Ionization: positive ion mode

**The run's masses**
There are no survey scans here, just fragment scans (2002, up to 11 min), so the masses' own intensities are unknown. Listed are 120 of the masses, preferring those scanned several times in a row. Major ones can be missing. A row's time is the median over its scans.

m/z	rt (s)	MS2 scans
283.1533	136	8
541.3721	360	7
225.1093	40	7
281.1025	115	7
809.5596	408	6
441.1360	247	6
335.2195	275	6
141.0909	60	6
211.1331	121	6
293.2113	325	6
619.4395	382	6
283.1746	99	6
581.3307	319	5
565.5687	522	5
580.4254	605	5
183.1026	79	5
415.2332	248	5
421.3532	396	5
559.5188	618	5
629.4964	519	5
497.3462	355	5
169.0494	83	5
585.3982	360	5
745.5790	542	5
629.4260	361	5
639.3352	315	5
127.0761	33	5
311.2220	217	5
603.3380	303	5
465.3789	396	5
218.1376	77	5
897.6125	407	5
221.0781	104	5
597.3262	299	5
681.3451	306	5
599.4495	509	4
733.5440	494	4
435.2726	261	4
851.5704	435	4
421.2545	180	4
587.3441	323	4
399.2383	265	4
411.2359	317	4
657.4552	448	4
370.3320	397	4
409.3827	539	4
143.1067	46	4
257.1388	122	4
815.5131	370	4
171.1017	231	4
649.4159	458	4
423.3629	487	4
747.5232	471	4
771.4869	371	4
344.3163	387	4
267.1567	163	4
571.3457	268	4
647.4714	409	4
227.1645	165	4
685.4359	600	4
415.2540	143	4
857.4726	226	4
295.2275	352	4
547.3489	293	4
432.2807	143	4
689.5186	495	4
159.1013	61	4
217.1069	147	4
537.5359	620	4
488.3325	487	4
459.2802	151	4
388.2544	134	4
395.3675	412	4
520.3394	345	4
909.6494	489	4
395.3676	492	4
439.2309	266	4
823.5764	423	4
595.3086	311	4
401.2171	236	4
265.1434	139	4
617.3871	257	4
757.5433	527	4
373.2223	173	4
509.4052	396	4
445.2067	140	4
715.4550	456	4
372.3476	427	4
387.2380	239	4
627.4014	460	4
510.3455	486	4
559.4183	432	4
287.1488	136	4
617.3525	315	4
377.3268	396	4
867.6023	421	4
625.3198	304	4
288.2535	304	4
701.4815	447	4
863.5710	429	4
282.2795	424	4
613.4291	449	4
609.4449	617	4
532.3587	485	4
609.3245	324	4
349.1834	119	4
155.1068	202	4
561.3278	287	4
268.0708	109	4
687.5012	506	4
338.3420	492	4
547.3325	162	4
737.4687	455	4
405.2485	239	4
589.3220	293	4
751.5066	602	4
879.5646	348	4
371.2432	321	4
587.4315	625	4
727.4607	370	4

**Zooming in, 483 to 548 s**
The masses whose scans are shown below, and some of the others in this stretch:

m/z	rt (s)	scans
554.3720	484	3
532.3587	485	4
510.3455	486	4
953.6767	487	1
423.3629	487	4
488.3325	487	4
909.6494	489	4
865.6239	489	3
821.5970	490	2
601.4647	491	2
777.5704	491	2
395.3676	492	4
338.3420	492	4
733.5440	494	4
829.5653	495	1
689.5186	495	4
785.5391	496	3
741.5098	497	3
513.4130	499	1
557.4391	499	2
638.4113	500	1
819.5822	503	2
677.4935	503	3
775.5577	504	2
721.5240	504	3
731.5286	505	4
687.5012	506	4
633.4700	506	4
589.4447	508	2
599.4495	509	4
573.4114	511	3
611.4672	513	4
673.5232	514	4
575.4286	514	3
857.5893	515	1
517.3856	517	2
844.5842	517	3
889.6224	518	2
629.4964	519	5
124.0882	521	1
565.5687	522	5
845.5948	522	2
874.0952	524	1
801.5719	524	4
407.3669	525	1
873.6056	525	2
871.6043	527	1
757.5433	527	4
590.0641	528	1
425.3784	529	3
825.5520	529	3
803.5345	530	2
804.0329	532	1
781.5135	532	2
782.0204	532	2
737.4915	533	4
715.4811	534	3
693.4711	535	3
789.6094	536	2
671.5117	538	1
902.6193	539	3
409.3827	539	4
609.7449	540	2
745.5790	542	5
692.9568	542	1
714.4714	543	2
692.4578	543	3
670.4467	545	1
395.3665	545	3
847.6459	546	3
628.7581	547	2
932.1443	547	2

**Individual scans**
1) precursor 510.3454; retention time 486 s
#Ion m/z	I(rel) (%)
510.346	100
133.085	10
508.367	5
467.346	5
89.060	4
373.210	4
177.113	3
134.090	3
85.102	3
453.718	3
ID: Best ion formula, uncertain: C25H54NO5P2+. This scan alone may not settle the call.

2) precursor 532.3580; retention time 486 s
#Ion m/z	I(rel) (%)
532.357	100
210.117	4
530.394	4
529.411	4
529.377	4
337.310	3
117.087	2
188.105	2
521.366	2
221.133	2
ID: Formula: undetermined. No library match.

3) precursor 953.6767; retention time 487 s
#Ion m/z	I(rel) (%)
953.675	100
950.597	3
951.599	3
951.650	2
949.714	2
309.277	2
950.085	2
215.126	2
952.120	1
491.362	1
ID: Best ion formula, uncertain: C48H98NaO16+. This ion alone may not settle the call.

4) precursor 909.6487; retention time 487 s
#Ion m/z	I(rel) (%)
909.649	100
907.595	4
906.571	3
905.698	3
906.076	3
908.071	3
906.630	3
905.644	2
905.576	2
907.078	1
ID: Best ion formula, uncertain: C46H94NaO15+. This ion alone may not settle the call.

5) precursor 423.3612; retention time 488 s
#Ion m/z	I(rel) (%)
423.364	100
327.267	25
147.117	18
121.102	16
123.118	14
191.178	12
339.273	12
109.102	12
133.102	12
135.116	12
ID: Best ion formula, uncertain: C30H47O+.

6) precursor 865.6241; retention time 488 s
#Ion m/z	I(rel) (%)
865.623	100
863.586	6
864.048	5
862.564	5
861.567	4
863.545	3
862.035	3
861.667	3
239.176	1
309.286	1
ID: Best ion formula, uncertain: C44H90NaO14+. This ion alone may not settle the call.

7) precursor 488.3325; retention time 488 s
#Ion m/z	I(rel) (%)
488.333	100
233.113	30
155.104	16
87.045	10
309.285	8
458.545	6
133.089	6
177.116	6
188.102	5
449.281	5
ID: Low-mass fragments fit 87.045 C4H7O2+. Formula: undetermined. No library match.

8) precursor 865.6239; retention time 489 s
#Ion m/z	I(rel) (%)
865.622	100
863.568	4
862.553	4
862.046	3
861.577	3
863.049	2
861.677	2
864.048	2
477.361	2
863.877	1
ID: Best ion formula, uncertain: C44H90NaO14+. This ion alone may not settle the call.

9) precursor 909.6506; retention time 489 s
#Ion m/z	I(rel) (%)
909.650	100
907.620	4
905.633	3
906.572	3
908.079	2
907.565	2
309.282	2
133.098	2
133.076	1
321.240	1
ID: Best ion formula, uncertain: C46H94NaO15+. This ion alone may not settle the call.

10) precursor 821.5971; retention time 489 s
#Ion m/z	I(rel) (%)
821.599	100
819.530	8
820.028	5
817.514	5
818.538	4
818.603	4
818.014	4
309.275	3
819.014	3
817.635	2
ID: Best ion formula, uncertain: C42H86NaO13+. This ion alone may not settle the call.

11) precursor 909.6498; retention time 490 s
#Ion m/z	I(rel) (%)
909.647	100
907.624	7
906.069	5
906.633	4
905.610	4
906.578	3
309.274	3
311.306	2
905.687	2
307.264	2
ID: Best ion formula, uncertain: C46H94NaO15+. This ion alone may not settle the call.

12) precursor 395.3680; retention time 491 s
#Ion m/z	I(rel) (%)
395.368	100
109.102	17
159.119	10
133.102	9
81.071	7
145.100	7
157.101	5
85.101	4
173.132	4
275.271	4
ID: Ion formula C29H47+; adduct and structure open. This scan alone may not settle the call.

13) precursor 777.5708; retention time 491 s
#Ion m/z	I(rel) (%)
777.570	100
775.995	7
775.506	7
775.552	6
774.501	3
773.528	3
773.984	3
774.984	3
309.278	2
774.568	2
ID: Best ion formula, uncertain: C40H82NaO12+. This ion alone may not settle the call.

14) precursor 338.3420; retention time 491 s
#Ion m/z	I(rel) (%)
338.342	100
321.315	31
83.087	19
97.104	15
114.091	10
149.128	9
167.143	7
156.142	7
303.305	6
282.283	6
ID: Ion formula C22H44NO+; adduct and structure open. This scan alone may not settle the call.

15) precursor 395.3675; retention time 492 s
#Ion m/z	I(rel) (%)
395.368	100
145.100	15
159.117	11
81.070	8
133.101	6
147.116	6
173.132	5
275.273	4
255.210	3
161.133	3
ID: Best ion formula, uncertain: C29H47+. Confidence 0.88. Class: Steroids and steroid derivatives.
Possible structures (probability):
- Ikshusterol, CCC(CCC(C)C1CCC2C3C(O)C=C4CC(O)CCC4(C)C3CCC12C)C(C)C as [M+H-2H2O]+: 19%
- Stigmast-4-ene-3,6-diol, CCC(CCC(C)C1CCC2C3CC(O)C4=CC(O)CCC4(C)C3CCC12C)C(C)C as [M+H-2H2O]+: 4%
- CCC(CCC(C)C1CCC2C3C=CC4=CC=CCC4(C)C3CCC12C)C(C)C as [M+H]+: 4%
- not listed: 73%
Peak formulas, by exact mass:
- 395.368: precursor
- 173.132: C13H17+
- 161.133: C12H17+
- 159.117: C12H15+
- 147.116: C11H15+
- 145.100: C11H13+
- 133.101: C10H13+
- 81.070: C6H9+

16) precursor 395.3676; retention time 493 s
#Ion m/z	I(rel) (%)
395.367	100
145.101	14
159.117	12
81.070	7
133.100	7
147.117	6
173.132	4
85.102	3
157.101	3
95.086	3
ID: Best ion formula, uncertain: C29H47+. Confidence 0.88.
Possible structures (probability):
- Ikshusterol, CCC(CCC(C)C1CCC2C3C(O)C=C4CC(O)CCC4(C)C3CCC12C)C(C)C as [M+H-2H2O]+: 19%
- Stigmast-4-ene-3,6-diol, CCC(CCC(C)C1CCC2C3CC(O)C4=CC(O)CCC4(C)C3CCC12C)C(C)C as [M+H-2H2O]+: 4%
- CCC(CCC(C)C1CCC2C3C=CC4=CC=CCC4(C)C3CCC12C)C(C)C as [M+H]+: 4%
- not listed: 73%
Peak formulas, by exact mass:
- 395.367: precursor
- 173.132: C13H17+
- 159.117: C12H15+
- 157.101: C12H13+
- 147.117: C11H15+
- 145.101: C11H13+
- 133.100: C10H13+
- 95.086: C7H11+
- 85.102: C6H13+
- 81.070: C6H9+

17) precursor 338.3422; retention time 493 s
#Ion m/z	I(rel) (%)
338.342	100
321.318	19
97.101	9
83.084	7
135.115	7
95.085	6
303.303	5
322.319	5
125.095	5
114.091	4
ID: Ion formula C22H44NO+; adduct and structure open. This scan alone may not settle the call.

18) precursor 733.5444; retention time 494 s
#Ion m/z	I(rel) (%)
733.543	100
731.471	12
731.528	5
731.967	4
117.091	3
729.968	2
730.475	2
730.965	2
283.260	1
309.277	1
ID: Best ion formula, uncertain: C38H78NaO11+. This ion alone may not settle the call.

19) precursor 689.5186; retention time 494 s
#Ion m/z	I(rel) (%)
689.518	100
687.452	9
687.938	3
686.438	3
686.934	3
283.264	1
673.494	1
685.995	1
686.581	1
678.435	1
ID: Ion formula C36H74NaO10+; adduct and structure open. This ion alone may not settle the call.

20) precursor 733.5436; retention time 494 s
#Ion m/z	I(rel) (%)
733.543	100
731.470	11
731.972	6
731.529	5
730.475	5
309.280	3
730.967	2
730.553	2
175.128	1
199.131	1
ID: Best ion formula, uncertain: C38H78NaO11+. This ion alone may not settle the call.

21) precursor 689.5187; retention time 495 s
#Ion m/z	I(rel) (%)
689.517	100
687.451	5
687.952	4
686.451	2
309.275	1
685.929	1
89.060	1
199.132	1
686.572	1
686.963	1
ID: Ion formula C36H74NaO10+; adduct and structure open. This ion alone may not settle the call.

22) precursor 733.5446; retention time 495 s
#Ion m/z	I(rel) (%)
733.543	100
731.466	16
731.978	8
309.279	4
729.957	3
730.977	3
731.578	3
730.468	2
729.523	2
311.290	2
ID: Best ion formula, uncertain: C38H78NaO11+. This ion alone may not settle the call.

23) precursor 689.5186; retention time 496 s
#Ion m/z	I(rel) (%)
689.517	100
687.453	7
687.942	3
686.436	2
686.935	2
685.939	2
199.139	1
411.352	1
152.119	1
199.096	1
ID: Best ion formula, uncertain: C36H74NaO10+. This ion alone may not settle the call.

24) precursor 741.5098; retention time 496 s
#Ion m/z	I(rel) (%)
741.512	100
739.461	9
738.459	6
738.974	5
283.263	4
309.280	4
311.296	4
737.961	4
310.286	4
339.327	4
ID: Formula: undetermined. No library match.

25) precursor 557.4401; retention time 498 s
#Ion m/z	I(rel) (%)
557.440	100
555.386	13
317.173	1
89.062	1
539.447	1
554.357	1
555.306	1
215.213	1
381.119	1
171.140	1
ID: Best ion formula, uncertain: C30H62NaO7+. This ion alone may not settle the call.

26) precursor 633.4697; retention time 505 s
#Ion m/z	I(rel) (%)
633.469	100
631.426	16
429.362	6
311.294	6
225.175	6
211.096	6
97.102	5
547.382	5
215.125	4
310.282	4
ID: Low-mass fragments fit 97.102 C7H13+. Formula: undetermined. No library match.

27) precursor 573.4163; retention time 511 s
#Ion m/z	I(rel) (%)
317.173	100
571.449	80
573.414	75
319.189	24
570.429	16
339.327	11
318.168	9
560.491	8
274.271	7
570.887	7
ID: Best ion formula, uncertain: C35H57O6+. This scan alone may not settle the call.

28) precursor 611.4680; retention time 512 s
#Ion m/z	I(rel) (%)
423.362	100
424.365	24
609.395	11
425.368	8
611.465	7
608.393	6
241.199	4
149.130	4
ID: Ion C39H63O5+, likely [M+H]+ of C39H62O5; structure open. This scan alone may not settle the call. Confidence 0.81.
Peak formulas, by exact mass:
- 611.465: precursor
- 423.362: C30H47O+

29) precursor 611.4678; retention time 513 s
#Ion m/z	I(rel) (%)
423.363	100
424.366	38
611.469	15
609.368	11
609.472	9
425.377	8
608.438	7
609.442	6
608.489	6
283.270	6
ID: Best ion formula, uncertain: C39H63O5+. Confidence 0.55.
Peak formulas, by exact mass:
- 611.469: precursor
- 425.377: C30H49O+
- 423.363: C30H47O+

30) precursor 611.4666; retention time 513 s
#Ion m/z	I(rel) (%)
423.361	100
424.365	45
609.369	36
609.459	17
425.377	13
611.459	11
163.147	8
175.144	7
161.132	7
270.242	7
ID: Best ion formula, uncertain: C39H63O5+.

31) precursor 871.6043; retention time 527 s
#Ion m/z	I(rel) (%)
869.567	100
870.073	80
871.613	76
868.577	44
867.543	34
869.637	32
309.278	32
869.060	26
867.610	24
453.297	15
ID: Formula: undetermined. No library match.

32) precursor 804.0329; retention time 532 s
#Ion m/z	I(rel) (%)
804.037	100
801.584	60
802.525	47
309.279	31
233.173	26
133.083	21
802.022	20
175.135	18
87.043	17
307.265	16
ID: Formula: undetermined. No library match.

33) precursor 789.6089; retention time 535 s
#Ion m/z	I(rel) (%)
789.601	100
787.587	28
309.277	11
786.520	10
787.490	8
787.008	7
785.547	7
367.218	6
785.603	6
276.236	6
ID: Formula: undetermined. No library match.

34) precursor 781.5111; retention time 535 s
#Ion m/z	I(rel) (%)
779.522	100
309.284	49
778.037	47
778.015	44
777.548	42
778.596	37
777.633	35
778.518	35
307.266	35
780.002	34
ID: Formula: undetermined. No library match.

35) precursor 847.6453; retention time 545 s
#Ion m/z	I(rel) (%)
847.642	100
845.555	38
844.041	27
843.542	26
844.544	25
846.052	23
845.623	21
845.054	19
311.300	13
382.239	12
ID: Formula: undetermined. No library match.

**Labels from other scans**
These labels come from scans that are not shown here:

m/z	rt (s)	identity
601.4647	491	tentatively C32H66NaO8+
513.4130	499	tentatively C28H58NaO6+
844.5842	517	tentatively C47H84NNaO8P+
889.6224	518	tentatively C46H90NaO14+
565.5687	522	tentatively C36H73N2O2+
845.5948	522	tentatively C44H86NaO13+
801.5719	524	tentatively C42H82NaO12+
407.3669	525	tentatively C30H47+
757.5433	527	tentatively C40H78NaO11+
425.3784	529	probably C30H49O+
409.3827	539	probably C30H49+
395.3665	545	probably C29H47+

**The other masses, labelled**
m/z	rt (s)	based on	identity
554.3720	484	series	likely an ethoxylated polymer, in a series with steps of C2H4O
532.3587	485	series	likely an ethoxylated polymer, in a series with steps of C2H4O
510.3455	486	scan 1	tentatively C25H54NO5P2+, in a PEG-type series, so probably a contaminant
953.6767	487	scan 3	tentatively C48H98NaO16+
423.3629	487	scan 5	tentatively C30H47O+
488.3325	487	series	likely an ethoxylated polymer, in a series with steps of C2H4O
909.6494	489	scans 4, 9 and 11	tentatively C46H94NaO15+
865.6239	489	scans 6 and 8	tentatively C44H90NaO14+
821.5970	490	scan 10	tentatively C42H86NaO13+
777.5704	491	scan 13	tentatively C40H82NaO12+
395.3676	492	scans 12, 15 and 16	probably C29H47+
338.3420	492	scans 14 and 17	probably C22H44NO+
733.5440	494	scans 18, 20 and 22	tentatively C38H78NaO11+
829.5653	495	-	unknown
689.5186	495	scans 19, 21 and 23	probably C36H74NaO10+
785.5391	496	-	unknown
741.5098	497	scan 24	unknown
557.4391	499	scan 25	tentatively C30H62NaO7+
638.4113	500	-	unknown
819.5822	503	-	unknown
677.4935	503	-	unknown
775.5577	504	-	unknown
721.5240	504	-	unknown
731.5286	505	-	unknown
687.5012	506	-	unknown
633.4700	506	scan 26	unknown
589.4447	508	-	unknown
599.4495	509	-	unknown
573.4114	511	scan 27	tentatively C35H57O6+
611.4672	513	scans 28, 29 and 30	probably C39H62O5 [M+H]+
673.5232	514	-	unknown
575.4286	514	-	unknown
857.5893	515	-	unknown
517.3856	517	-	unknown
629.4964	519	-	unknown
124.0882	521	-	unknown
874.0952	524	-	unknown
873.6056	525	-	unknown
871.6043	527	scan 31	unknown
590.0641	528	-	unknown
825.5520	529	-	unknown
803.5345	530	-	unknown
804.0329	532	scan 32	unknown
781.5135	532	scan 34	unknown
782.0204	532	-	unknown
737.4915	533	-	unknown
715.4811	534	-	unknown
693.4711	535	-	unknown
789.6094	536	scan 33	unknown
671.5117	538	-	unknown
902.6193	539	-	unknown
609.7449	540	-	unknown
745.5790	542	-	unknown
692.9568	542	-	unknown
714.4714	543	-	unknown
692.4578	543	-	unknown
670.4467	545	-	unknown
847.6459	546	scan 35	unknown
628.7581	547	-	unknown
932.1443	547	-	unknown